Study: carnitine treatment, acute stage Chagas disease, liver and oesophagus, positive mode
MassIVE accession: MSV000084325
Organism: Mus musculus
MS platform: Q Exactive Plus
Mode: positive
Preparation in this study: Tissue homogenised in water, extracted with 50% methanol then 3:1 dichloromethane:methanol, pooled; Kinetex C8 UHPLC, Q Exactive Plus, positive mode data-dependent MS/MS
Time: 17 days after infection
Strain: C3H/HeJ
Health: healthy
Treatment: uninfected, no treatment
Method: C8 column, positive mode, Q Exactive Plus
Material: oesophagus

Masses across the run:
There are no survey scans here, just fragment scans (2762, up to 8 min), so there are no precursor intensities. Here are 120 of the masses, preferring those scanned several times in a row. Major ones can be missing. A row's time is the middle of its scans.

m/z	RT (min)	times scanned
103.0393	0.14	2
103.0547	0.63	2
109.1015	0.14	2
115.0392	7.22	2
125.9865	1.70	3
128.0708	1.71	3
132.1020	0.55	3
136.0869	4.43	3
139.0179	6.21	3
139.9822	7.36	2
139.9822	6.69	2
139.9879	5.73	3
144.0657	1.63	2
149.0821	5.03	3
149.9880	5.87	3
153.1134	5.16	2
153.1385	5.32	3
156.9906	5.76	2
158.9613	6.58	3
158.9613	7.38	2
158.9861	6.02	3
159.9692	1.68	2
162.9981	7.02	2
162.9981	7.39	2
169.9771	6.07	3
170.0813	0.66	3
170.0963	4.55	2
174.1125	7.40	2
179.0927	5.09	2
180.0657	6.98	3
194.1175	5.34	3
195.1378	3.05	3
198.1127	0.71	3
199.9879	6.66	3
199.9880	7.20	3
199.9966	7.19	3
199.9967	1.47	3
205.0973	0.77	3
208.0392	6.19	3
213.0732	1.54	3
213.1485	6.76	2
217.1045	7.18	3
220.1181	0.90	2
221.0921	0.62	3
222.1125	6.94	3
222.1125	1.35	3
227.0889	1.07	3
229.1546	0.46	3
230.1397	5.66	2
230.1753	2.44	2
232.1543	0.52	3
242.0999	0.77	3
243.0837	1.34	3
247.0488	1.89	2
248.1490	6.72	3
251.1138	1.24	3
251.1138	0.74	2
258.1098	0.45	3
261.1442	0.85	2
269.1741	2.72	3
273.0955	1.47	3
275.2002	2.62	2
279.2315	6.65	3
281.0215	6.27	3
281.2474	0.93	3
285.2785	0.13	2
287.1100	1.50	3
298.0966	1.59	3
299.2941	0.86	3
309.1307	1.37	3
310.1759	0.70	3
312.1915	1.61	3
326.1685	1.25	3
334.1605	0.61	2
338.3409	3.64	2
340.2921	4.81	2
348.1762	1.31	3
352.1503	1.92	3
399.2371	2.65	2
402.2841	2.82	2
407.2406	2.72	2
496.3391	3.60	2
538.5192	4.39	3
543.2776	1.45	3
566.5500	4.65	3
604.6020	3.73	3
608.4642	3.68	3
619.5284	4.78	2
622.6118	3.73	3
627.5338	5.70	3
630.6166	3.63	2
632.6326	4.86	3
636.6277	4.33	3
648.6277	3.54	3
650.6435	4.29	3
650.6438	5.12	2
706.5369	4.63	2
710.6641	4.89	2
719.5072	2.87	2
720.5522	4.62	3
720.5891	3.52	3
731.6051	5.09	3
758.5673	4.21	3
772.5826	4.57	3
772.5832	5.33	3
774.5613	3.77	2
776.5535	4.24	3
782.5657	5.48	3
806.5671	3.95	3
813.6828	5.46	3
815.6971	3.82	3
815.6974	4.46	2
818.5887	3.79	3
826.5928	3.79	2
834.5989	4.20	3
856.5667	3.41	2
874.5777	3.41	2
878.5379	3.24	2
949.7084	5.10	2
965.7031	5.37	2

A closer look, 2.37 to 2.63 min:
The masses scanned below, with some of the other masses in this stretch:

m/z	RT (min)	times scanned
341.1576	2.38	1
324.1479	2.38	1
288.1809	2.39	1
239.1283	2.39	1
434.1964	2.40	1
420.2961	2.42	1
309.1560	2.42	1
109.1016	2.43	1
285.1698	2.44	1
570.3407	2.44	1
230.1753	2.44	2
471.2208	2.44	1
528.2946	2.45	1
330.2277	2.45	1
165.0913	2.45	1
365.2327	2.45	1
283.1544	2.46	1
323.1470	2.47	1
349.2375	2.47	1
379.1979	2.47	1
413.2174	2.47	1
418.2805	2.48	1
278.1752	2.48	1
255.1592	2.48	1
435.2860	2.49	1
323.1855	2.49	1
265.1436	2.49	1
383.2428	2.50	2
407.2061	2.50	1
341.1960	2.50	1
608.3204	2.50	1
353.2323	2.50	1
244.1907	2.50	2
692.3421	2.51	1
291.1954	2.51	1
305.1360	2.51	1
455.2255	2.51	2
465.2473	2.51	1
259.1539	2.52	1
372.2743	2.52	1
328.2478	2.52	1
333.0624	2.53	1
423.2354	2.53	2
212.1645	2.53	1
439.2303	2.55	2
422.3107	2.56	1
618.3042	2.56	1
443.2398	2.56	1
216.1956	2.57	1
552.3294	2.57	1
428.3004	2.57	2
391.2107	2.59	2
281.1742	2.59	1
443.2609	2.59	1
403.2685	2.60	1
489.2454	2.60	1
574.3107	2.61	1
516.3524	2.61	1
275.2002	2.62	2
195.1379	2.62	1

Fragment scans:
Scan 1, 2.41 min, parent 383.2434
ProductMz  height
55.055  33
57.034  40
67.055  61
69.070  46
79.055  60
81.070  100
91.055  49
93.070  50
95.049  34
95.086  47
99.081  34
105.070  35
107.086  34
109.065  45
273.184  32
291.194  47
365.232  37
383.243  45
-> Formula candidates: C22H31N4O2+ 0.53. Top candidate: [M+H]+ of C22H30N4O2. Small ions: 93.070 C7H9+, 91.055 C7H7+, 81.070 C6H9+, 79.055 C6H7+, 67.055 C5H7+. Possible markers: 91.055 (benzyl or tropylium).

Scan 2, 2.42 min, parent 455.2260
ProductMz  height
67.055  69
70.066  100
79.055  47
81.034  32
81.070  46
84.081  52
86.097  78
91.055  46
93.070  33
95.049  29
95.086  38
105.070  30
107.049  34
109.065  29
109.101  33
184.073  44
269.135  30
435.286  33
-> Small ions: 86.097 C5H12N+, 84.081 C5H10N+, 79.055 C6H7+, 70.066 C4H8N+, 67.055 C5H7+. Possible markers: 84.081 (lysine or pipecolate immonium), 70.066 (proline immonium).

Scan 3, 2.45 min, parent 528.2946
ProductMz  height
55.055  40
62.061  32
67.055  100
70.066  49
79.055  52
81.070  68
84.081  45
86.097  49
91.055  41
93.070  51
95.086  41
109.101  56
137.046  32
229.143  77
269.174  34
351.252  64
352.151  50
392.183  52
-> Formula candidates: C30H42NO7+ 0.85. Small ions: 109.101 C8H13+, 93.070 C7H9+, 81.070 C6H9+, 79.055 C6H7+, 67.055 C5H7+.

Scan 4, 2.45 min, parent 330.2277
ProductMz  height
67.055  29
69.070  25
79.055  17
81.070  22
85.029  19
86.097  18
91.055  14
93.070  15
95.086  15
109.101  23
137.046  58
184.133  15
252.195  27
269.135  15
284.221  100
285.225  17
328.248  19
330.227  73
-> Ion C17H32NO5+, likely [M+H]+ of C17H31NO5; structure open.

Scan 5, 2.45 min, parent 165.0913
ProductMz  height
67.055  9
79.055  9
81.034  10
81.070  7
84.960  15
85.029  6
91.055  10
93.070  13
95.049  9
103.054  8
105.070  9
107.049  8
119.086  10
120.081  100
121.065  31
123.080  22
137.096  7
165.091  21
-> Mass differences fit C2H2O to 123.080, CH2O2 to 119.086. Small ions: 123.080 C8H11O+, 121.065 C8H9O+, 120.081 C8H10N+, 93.070 C7H9+, 91.055 C7H7+. Possible markers: 120.081 (phenylalanine immonium).

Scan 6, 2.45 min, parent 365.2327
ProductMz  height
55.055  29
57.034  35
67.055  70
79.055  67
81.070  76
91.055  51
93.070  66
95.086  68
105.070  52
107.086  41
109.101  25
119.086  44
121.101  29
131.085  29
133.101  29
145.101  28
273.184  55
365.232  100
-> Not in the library, but it fragments like 4-acetyloxy-8-(3-oxo-2-pent-2-enylcyclopenten-1-yl)octanoic acid (CCC=CCC1=C(CCCCC(CCC(=O)O)OC(C)=O)CCC1=O) offset by +14.0157 = +CH2. Formula C21H32O5, [M+H]+. The formula is firmer than the structure.

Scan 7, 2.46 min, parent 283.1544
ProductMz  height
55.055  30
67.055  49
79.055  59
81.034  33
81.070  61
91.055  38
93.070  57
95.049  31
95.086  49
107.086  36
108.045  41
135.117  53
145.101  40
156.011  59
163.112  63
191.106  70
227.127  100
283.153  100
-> Ion C15H23O5+, likely [M+H]+ of C15H22O5; structure open.

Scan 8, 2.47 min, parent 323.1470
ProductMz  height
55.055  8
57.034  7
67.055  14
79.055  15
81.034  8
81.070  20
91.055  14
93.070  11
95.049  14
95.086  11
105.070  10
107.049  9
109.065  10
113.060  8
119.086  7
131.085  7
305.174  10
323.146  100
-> Tentative composition C15H24NaO6+. This spectrum alone may not be enough to confirm it.

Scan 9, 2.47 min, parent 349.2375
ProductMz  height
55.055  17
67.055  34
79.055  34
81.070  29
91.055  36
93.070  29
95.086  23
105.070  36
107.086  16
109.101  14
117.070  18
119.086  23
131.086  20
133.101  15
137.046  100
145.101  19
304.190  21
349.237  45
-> Small ions: 105.070 C8H9+, 91.055 C7H7+, 81.070 C6H9+, 79.055 C6H7+, 67.055 C5H7+. Possible markers: 91.055 (benzyl or tropylium).

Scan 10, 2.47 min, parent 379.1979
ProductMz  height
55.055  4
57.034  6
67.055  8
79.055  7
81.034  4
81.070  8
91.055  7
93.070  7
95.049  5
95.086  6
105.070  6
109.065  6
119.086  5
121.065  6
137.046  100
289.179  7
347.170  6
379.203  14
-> Small ions: 93.070 C7H9+, 91.055 C7H7+, 81.070 C6H9+, 79.055 C6H7+, 67.055 C5H7+.

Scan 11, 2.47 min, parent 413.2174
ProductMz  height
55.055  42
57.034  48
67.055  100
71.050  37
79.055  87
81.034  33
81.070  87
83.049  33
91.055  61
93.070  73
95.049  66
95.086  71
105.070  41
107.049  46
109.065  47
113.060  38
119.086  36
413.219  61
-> Formula candidates: C22H29N4O4+ 0.53. Top candidate: [M+H]+ of C22H28N4O4. Small ions: 95.086 C7H11+, 93.070 C7H9+, 81.070 C6H9+, 79.055 C6H7+, 67.055 C5H7+.

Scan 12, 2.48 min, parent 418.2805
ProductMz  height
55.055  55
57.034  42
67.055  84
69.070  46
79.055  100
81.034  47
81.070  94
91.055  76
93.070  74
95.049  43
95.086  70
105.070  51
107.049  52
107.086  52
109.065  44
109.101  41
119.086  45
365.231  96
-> The ion is C21H40NO7+.

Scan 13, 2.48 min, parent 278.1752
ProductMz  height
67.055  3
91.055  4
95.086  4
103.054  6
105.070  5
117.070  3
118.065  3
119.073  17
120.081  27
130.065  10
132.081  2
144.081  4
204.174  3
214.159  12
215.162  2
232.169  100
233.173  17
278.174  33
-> Ion C16H24NO3+, likely [M+H]+ of C16H23NO3; structure open.
Candidates for C16H23NO3 [M+H]+, with the chance of each: CCCCCC(=O)CNC(Cc1ccccc1)C(=O)O (in silico) (18%); other (82%)

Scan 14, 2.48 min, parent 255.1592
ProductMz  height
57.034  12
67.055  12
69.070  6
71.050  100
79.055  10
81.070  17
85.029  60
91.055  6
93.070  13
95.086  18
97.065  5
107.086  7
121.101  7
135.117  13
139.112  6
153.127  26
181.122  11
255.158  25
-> The ion is C14H23O4+.

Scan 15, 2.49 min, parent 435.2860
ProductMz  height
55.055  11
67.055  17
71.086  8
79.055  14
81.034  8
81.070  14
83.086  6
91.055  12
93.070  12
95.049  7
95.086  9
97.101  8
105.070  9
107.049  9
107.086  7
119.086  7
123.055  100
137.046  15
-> Formula candidates: C25H35N6O+ 0.29. Small ions: 137.046 C5H5N4O+, 123.055 C6H7N2O+, 81.070 C6H9+, 79.055 C6H7+, 67.055 C5H7+.

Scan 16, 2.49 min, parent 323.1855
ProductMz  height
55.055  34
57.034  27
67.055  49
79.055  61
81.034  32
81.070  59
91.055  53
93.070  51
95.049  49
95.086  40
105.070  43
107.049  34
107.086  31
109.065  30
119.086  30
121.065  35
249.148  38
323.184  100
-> Level 3: related to the [M+H]+ ion of 4-acetyloxy-8-(3-oxo-2-pent-2-enylcyclopenten-1-yl)octanoic acid, CCC=CCC1=C(CCCCC(CCC(=O)O)OC(C)=O)CCC1=O, with -C2H4 (-28.0313 Da). Likely C18H26O5, observed as [M+H]+. The scaffold is a hypothesis.

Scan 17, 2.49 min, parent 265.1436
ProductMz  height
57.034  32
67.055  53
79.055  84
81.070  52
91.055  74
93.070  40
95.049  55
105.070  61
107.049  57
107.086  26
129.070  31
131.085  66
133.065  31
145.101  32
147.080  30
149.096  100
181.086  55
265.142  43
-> The ion is C15H21O4+.

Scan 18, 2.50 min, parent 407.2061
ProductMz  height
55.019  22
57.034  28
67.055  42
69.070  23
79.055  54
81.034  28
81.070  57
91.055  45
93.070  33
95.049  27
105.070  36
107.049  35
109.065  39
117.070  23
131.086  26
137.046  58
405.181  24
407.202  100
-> Small ions: 109.065 C7H9O+, 91.055 C7H7+, 81.070 C6H9+, 79.055 C6H7+, 67.055 C5H7+. Possible markers: 91.055 (benzyl or tropylium).

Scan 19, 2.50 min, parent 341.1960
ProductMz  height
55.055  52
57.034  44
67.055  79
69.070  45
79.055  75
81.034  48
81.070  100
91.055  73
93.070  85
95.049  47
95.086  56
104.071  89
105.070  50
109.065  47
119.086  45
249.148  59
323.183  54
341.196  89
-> The ion is C18H29O6+.

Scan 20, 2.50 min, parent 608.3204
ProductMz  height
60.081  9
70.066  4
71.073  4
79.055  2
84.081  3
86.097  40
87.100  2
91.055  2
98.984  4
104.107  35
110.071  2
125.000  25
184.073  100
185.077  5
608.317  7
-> Formula candidates: C28H51NO11P+ 0.54. Top candidate: [M+H]+ of C28H50NO11P. Small ions: 104.107 C5H14NO+, 86.097 C5H12N+, 60.081 C3H10N+. Possible markers: 104.107 (choline).

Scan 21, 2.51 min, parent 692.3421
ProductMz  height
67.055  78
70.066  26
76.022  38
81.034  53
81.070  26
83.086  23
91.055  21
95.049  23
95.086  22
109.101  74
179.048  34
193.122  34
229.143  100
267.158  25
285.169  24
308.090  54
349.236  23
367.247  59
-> Formula candidates: C34H55NNaO10S+ 0.09. Small ions: 109.101 C8H13+, 81.070 C6H9+, 81.034 C5H5O+, 70.066 C4H8N+, 67.055 C5H7+. Possible markers: 70.066 (proline immonium).

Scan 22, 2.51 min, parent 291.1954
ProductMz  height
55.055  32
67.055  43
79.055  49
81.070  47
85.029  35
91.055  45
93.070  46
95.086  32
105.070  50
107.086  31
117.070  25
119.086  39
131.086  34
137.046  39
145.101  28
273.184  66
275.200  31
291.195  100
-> The ion is C18H27O3+.

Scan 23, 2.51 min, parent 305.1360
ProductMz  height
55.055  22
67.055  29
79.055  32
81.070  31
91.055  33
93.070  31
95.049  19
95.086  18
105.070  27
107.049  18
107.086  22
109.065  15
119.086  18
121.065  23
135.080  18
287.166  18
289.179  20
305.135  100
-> Elutes with scan 7, and together they fit one molecule, C15H22O5, as [M+H]+ there and [M+Na]+ here. That would make the ion C15H22NaO5+.

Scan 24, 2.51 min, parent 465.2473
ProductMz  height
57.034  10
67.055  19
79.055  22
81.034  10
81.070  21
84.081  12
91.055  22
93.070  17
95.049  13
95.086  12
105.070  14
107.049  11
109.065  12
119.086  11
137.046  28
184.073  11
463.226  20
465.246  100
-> Small ions: 93.070 C7H9+, 91.055 C7H7+, 81.070 C6H9+, 79.055 C6H7+, 67.055 C5H7+. Possible markers: 91.055 (benzyl or tropylium).

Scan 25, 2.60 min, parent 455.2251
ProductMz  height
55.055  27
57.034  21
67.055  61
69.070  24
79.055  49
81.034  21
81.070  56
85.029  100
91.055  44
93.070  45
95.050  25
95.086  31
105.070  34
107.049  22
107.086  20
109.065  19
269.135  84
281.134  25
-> Small ions: 93.070 C7H9+, 85.029 C4H5O2+, 81.070 C6H9+, 79.055 C6H7+, 67.055 C5H7+.

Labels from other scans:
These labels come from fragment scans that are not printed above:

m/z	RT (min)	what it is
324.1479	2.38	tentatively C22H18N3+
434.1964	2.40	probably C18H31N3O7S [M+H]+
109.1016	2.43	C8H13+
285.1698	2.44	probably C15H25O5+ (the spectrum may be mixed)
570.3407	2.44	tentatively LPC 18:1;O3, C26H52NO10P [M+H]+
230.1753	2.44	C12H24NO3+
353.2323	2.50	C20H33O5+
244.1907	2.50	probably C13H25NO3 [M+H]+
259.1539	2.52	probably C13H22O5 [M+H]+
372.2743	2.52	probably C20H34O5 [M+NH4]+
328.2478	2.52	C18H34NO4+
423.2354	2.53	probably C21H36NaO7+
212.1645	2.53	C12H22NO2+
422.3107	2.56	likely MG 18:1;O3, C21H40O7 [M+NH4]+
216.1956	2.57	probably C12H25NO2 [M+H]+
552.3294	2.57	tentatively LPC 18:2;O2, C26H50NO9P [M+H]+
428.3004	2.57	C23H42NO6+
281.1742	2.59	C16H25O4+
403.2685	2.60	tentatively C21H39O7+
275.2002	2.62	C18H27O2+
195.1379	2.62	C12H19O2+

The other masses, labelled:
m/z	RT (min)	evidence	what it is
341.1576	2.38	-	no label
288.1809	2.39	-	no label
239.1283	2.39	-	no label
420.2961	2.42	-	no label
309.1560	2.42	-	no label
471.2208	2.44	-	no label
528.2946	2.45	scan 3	no label
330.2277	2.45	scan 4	probably C17H31NO5 [M+H]+
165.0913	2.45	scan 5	no label
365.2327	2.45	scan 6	probably C21H32O5 [M+H]+
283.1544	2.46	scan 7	probably C15H22O5 [M+H]+
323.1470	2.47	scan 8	tentatively C15H24NaO6+
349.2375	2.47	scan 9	no label
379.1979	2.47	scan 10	no label
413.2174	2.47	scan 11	no label
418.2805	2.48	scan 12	C21H40NO7+
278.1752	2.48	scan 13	probably C16H23NO3 [M+H]+
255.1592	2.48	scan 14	C14H23O4+
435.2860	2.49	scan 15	no label
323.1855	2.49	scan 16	probably C18H26O5 [M+H]+
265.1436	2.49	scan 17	C15H21O4+
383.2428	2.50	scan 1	no label
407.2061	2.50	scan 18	no label
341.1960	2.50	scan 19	C18H29O6+
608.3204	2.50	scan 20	no label
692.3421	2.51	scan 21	no label
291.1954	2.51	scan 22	C18H27O3+
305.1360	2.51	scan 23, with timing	probably [M+Na]+ of the molecule that gives 283.1544 (C15H22O5)
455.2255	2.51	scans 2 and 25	no label
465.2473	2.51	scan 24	no label
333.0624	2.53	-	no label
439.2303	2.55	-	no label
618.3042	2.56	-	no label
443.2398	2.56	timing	probably [M+K]+ of the molecule that gives 422.3107 (likely MG 18:1;O3)
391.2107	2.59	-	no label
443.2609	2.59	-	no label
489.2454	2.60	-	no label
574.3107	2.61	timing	probably [M+Na]+ of the molecule that gives 552.3294 (tentatively LPC 18:2;O2)
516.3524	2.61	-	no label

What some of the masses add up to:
- At 2.46 min, 2 masses probably come from one molecule, C15H22O5: 283.1544 [M+H]+ and 305.1360 [M+Na]+.
- At 2.56 min, 2 masses probably come from one molecule, likely MG 18:1;O3 (C21H40O7): 422.3107 [M+NH4]+ and 443.2398 [M+K]+.
- At 2.57 min, 2 masses probably come from one molecule, tentatively LPC 18:2;O2 (C26H50NO9P): 552.3294 [M+H]+ and 574.3107 [M+Na]+.